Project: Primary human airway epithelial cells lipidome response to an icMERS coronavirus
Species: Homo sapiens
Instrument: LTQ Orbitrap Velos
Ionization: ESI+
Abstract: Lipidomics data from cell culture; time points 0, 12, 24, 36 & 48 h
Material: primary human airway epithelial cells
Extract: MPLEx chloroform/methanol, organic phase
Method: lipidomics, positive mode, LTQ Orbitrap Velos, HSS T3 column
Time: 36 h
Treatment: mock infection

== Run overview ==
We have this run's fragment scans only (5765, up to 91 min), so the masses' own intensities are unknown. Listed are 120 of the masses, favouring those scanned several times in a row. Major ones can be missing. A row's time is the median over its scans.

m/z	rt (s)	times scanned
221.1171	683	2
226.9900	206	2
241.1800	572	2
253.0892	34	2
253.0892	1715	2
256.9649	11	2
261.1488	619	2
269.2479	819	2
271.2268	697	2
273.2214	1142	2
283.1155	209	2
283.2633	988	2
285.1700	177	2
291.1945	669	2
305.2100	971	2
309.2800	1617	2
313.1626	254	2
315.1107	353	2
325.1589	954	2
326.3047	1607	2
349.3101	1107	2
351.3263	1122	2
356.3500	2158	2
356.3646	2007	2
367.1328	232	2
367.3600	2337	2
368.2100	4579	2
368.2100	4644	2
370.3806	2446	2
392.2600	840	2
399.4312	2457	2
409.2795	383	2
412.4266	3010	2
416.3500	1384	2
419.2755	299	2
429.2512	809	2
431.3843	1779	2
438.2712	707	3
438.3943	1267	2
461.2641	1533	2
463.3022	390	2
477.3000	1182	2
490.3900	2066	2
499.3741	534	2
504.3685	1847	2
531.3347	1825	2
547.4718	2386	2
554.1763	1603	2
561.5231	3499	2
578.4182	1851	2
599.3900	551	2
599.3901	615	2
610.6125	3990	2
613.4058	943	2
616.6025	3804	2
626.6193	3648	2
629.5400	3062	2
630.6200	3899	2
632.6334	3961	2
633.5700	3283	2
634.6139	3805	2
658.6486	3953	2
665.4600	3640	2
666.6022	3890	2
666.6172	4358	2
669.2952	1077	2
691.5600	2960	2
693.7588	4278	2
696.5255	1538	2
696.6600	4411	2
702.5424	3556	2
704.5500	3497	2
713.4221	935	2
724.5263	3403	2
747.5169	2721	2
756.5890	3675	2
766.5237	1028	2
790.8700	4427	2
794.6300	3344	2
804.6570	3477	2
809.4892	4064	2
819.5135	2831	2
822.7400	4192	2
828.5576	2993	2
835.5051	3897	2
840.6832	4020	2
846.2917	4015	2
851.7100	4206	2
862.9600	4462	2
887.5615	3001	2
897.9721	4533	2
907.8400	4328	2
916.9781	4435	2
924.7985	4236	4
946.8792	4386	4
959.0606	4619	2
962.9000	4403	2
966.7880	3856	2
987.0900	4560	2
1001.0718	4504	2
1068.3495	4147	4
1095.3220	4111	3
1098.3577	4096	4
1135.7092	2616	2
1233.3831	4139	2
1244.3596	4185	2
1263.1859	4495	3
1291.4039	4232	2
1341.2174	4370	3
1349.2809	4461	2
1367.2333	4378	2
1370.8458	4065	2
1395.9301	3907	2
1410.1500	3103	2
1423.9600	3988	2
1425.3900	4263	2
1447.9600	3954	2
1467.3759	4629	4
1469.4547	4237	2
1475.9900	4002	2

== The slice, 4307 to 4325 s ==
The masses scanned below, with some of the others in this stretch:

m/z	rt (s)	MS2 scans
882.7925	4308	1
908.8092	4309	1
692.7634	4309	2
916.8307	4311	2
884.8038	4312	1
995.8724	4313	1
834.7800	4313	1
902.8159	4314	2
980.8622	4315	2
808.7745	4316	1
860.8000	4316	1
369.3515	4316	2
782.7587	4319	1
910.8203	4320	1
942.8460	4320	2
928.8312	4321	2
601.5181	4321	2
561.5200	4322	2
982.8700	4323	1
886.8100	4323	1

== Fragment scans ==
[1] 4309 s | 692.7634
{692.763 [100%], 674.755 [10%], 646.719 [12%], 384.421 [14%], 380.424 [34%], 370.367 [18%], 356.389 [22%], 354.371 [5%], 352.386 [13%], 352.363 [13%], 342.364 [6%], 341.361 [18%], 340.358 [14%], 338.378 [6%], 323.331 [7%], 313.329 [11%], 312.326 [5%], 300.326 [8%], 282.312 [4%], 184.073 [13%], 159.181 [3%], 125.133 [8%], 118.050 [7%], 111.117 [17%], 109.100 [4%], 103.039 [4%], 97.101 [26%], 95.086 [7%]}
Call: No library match. Tentative formulas, best first: C47H98NO+ 0.45. Precursor loses H2O to 674.755, C2H6O to 646.719. Low-mass fragments fit 125.133 C9H17+, 118.050 C4H8NO3+, 111.117 C8H15+, 103.039 C4H7O3+, 97.101 C7H13+, 95.086 C7H11+.

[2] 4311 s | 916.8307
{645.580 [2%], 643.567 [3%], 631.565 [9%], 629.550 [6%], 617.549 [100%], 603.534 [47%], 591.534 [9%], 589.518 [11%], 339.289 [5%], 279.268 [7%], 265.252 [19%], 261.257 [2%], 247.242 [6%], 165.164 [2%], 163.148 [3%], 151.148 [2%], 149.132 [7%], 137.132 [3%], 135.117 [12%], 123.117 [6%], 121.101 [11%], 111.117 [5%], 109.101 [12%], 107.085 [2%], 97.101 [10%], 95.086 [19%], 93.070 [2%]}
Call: Level 3: TG 55:3 | C58H106O6 | [M+NH4]+. Only the total of carbons and double bonds is known.
Annotated peaks: 631.565 C41H75O4+; 629.550 C41H73O4+; 617.549 C40H73O4+; 603.534 C39H71O4+; 591.534 C38H71O4+; 589.518 C38H69O4+; 339.289 C21H39O3+; 279.268 C19H35O+; 265.252 C18H33O+; 247.242 C18H31+; 149.132 C11H17+; 135.117 C10H15+; 123.117 C9H15+; 121.101 C9H13+; 111.117 C8H15+; 109.101 C8H13+; 97.101 C7H13+; 95.086 C7H11+

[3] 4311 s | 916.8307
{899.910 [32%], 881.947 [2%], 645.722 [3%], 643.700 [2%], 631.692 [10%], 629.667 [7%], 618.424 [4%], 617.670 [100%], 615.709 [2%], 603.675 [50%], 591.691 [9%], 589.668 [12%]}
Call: The ion is C58H110NO6+. A better scan would help confirm this.

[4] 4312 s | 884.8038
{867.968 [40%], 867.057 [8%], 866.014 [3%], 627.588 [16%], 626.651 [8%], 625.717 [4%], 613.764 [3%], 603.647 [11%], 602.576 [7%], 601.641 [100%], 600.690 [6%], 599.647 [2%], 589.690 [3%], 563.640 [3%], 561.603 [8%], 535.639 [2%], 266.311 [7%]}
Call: Ion formula probably C57H106NO5+. Another ion of the same compound would help confirm this.

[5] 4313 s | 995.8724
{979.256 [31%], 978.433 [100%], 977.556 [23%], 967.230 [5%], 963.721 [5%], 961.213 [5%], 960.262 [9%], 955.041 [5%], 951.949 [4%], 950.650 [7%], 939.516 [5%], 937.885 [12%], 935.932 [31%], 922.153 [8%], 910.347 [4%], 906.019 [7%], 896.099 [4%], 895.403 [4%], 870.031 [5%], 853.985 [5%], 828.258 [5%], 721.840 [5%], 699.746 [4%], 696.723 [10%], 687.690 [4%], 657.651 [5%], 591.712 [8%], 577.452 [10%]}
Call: Ion formula probably C63H115N2O6+. Another ion of the same compound would help confirm this.

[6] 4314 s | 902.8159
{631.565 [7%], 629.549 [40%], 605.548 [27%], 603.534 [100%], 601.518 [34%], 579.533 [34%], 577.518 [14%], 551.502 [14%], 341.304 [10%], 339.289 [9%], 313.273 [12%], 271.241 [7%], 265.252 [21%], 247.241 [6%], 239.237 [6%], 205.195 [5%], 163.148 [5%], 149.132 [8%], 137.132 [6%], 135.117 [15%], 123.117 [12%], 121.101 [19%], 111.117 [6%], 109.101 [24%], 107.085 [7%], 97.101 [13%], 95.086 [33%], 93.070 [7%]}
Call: Level 3: TG 54:3 | C57H104O6 | [M+NH4]+.
Annotated peaks: 631.565 C41H75O4+; 629.549 C41H73O4+; 605.548 C39H73O4+; 603.534 C39H71O4+; 601.518 C39H69O4+; 579.533 C37H71O4+; 577.518 C37H69O4+; 551.502 C35H67O4+; 341.304 C21H41O3+; 339.289 C21H39O3+; 313.273 C19H37O3+; 271.241 C20H31+; 265.252 C18H33O+; 247.241 C18H31+; 239.237 C16H31O+; 205.195 C15H25+; 163.148 C12H19+; 149.132 C11H17+; 137.132 C10H17+; 135.117 C10H15+; 123.117 C9H15+; 121.101 C9H13+; 111.117 C8H15+; 109.101 C8H13+; 107.085 C8H11+; 97.101 C7H13+; 95.086 C7H11+; 93.070 C7H9+

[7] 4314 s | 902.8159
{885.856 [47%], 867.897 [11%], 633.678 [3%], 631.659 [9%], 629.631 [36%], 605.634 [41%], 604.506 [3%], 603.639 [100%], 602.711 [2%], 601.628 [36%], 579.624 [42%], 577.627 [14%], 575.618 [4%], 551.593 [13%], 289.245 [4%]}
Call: Ion formula probably C57H108NO6+.

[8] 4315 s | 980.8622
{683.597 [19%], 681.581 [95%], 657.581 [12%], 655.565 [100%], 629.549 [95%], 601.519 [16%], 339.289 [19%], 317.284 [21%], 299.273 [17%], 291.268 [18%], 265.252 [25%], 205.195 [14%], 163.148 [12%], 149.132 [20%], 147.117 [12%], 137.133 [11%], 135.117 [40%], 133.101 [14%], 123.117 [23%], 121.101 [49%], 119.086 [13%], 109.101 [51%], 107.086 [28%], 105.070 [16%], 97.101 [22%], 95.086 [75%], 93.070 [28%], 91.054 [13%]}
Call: Lipid: TG 60:6 (C63H110O6, [M+NH4]+). Sum composition; the individual chains are not resolved.
Annotated peaks: 683.597 C45H79O4+; 681.581 C45H77O4+; 657.581 C43H77O4+; 655.565 C43H75O4+; 629.549 C41H73O4+; 601.519 C39H69O4+; 339.289 C21H39O3+; 317.284 C22H37O+; 299.273 C22H35+; 291.268 C20H35O+; 265.252 C18H33O+; 205.195 C15H25+; 163.148 C12H19+; 149.132 C11H17+; 147.117 C11H15+; 137.133 C10H17+; 135.117 C10H15+; 133.101 C10H13+; 123.117 C9H15+; 121.101 C9H13+; 119.086 C9H11+; 109.101 C8H13+; 107.086 C8H11+; 105.070 C8H9+; 97.101 C7H13+; 95.086 C7H11+; 93.070 C7H9+; 91.054 C7H7+

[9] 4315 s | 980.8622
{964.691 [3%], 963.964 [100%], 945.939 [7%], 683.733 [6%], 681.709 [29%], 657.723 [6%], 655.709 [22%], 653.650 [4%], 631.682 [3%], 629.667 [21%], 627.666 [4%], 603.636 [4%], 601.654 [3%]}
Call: The ion is C63H114NO6+. A better scan would help confirm this. Much of the strong signal is not assigned to this ion.

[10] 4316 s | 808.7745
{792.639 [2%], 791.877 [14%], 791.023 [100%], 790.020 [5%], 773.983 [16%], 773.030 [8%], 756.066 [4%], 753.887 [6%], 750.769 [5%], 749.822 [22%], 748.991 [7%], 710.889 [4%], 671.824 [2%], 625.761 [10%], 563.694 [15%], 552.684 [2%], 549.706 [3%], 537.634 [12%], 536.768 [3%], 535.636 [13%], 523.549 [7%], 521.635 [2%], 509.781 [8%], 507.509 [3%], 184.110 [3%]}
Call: Ion formula probably C51H102NO5+. Much of the strong signal is not assigned to this ion.

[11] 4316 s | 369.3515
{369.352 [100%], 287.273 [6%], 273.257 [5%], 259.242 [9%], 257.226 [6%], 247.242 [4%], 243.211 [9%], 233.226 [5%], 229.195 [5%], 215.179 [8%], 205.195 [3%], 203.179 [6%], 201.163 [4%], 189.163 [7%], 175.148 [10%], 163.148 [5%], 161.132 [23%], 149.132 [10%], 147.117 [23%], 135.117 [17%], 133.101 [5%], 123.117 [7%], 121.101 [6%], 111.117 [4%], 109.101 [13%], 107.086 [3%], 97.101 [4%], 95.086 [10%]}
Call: The ion is C27H45+. (p = 1.00). Likely class: Steroids and steroid derivatives.
Annotated peaks: 369.352 precursor; 287.273 C21H35+ loss of C6H10; 273.257 C20H33+ loss of C7H12; 259.242 C19H31+; 257.226 C19H29+; 247.242 C18H31+; 243.211 C18H27+; 233.226 C17H29+; 229.195 C17H25+; 215.179 C16H23+; 205.195 C15H25+; 203.179 C15H23+; 201.163 C15H21+; 189.163 C14H21+; 175.148 C13H19+; 163.148 C12H19+; 161.132 C12H17+; 149.132 C11H17+; 147.117 C11H15+; 135.117 C10H15+; 133.101 C10H13+; 123.117 C9H15+; 121.101 C9H13+; 111.117 C8H15+; 109.101 C8H13+; 107.086 C8H11+; 97.101 C7H13+; 95.086 C7H11+

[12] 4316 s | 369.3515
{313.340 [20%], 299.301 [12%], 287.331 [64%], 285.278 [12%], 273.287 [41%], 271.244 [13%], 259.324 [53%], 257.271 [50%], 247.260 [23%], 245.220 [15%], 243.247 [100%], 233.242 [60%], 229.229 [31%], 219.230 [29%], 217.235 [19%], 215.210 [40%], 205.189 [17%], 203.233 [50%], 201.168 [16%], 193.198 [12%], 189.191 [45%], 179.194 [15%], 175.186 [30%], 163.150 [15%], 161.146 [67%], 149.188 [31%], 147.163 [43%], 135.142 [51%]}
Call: The ion is C27H45+. A better scan would help confirm this. Much of the strong signal is not assigned to this ion.

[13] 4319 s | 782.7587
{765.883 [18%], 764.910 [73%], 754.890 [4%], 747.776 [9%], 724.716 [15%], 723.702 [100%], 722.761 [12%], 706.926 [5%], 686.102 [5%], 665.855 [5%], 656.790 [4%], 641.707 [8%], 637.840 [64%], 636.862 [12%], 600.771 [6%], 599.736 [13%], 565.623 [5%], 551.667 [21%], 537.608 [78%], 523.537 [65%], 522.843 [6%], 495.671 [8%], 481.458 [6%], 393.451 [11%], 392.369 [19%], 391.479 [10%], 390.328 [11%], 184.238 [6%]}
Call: Ion formula probably C49H100NO5+.

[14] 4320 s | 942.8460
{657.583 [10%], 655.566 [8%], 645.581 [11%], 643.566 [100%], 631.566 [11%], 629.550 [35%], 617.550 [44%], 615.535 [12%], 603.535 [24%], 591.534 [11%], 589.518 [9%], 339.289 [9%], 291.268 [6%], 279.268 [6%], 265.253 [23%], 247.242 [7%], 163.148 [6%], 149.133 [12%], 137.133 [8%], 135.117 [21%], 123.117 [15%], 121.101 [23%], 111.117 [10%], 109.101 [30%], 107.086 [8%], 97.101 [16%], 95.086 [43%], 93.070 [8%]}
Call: Lipid: TG 57:4 (C60H108O6, [M+NH4]+).
Annotated peaks: 657.583 C43H77O4+; 655.566 C43H75O4+; 645.581 C42H77O4+; 643.566 C42H75O4+; 631.566 C41H75O4+; 629.550 C41H73O4+; 617.550 C40H73O4+; 615.535 C40H71O4+; 603.535 C39H71O4+; 591.534 C38H71O4+; 589.518 C38H69O4+; 339.289 C21H39O3+; 291.268 C20H35O+; 279.268 C19H35O+; 265.253 C18H33O+; 247.242 C18H31+; 163.148 C12H19+; 149.133 C11H17+; 137.133 C10H17+; 135.117 C10H15+; 123.117 C9H15+; 121.101 C9H13+; 111.117 C8H15+; 109.101 C8H13+; 107.086 C8H11+; 97.101 C7H13+; 95.086 C7H11+; 93.070 C7H9+

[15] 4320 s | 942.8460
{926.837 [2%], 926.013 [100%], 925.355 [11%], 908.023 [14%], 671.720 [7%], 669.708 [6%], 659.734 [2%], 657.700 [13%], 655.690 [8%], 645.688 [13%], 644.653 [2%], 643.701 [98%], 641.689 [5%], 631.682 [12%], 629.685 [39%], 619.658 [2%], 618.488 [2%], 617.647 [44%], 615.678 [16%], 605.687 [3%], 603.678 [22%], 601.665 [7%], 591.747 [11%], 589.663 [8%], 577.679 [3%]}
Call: Ion formula probably C60H112NO6+. (p = 0.80). Likely class: Glycerolipids.
Annotated peaks: 645.688 C45H89O+; 615.678 C44H87+; 603.678 C43H87+; 601.665 C43H85+; 589.663 C42H85+

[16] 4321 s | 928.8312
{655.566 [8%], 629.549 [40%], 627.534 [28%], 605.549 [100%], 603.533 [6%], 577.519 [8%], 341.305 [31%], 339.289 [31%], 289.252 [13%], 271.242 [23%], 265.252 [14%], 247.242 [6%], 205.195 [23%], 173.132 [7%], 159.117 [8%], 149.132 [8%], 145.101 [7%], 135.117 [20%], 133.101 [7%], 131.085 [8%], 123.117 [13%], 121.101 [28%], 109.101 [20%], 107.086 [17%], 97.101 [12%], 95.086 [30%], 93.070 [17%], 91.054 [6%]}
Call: [M+NH4]+ of TG 56:4, C59H106O6 (rule-based lipid annotation). Only the total of carbons and double bonds is known.
Annotated peaks: 655.566 C43H75O4+; 629.549 C41H73O4+; 627.534 C41H71O4+; 605.549 C39H73O4+; 603.533 C39H71O4+; 577.519 C37H69O4+; 341.305 C21H41O3+; 339.289 C21H39O3+; 289.252 C20H33O+; 271.242 C20H31+; 265.252 C18H33O+; 247.242 C18H31+; 205.195 C15H25+; 173.132 C13H17+; 159.117 C12H15+; 149.132 C11H17+; 145.101 C11H13+; 135.117 C10H15+; 133.101 C10H13+; 131.085 C10H11+; 123.117 C9H15+; 121.101 C9H13+; 109.101 C8H13+; 107.086 C8H11+; 97.101 C7H13+; 95.086 C7H11+; 93.070 C7H9+; 91.054 C7H7+

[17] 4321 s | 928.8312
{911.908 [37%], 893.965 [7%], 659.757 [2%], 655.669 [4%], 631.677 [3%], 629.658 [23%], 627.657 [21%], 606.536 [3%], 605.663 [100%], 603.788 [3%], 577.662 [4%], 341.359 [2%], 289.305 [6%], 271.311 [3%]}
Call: Ion formula probably C59H110NO6+.
Annotated peaks: 629.658 C44H85O+; 605.663 C42H85O+; 577.662 C41H85+

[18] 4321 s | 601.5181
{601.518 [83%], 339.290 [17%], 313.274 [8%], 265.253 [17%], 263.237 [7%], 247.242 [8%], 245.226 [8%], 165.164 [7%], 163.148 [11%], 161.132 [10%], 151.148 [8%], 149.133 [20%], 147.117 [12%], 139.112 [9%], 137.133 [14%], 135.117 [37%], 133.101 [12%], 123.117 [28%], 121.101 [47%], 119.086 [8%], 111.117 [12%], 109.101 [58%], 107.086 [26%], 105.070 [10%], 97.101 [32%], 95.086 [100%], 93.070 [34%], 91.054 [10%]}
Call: Ion C39H69O4+, likely [M+H-H2O]+ of C39H70O5; structure open. (p = 0.83).
Annotated peaks: 601.518 precursor; 339.290 C21H39O3+; 313.274 C19H37O3+; 265.253 C18H33O+; 263.237 C18H31O+; 247.242 C18H31+; 245.226 C18H29+; 165.164 C12H21+; 163.148 C12H19+; 161.132 C12H17+; 151.148 C11H19+; 149.133 C11H17+; 147.117 C11H15+; 139.112 C9H15O+; 137.133 C10H17+; 135.117 C10H15+; 133.101 C10H13+; 123.117 C9H15+; 121.101 C9H13+; 119.086 C9H11+; 111.117 C8H15+; 109.101 C8H13+; 107.086 C8H11+; 105.070 C8H9+; 97.101 C7H13+; 95.086 C7H11+; 93.070 C7H9+; 91.054 C7H7+

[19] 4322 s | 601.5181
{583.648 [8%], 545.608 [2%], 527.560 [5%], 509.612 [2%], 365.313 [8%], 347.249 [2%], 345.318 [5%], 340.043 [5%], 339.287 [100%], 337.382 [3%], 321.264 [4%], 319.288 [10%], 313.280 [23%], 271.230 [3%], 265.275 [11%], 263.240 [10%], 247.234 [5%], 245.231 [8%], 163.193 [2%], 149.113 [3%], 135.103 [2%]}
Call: Ion formula probably C39H69O4+. (p = 0.81). Likely class: Glycerolipids.
Annotated peaks: 345.318 C24H41O+; 339.287 C21H39O3+

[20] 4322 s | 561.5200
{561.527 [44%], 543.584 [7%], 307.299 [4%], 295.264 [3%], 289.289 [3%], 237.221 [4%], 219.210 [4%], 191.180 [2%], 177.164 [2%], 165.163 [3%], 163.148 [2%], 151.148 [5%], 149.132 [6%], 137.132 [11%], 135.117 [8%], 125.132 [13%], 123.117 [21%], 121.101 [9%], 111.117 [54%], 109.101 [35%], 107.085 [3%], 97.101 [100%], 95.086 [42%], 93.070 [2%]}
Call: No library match. Tentative formulas, best first: C32H69N2O5+ 0.40; C37H69O3+ 0.12. Low-mass fragments fit 149.132 C11H17+, 137.132 C10H17+, 135.117 C10H15+, 125.132 C9H17+, 123.117 C9H15+, 121.101 C9H13+, 111.117 C8H15+, 109.101 C8H13+, 97.101 C7H13+, 95.086 C7H11+.

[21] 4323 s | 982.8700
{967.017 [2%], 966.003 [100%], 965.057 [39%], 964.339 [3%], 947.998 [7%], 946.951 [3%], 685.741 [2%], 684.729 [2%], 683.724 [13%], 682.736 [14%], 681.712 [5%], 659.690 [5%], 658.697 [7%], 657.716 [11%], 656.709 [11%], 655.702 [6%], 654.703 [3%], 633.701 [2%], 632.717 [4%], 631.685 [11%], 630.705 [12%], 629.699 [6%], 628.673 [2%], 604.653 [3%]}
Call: Ion formula probably C63H114NO6+. What was isolated is the M+2 isotope of that ion.

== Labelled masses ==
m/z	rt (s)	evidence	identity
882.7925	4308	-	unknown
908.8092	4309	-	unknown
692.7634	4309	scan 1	unknown
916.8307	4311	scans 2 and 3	TG 55:3, C58H106O6 [M+NH4]+
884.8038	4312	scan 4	tentatively C57H106NO5+
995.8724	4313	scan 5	tentatively C63H115N2O6+
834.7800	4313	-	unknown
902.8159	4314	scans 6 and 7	TG 54:3, C57H104O6 [M+NH4]+
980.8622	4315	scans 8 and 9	TG 60:6, C63H110O6 [M+NH4]+
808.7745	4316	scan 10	tentatively C51H102NO5+ (the spectrum may be mixed)
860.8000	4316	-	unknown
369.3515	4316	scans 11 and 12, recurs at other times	C27H45+ (perhaps background, or a peak's tail)
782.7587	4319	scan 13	tentatively C49H100NO5+
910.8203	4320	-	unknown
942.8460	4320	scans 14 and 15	TG 57:4, C60H108O6 [M+NH4]+
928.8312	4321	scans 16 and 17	TG 56:4, C59H106O6 [M+NH4]+
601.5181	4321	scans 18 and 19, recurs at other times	probably C39H70O5 [M+H-H2O]+ (perhaps background, or a peak's tail)
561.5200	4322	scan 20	unknown
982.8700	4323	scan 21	perhaps an isotope peak of C63H114NO6+
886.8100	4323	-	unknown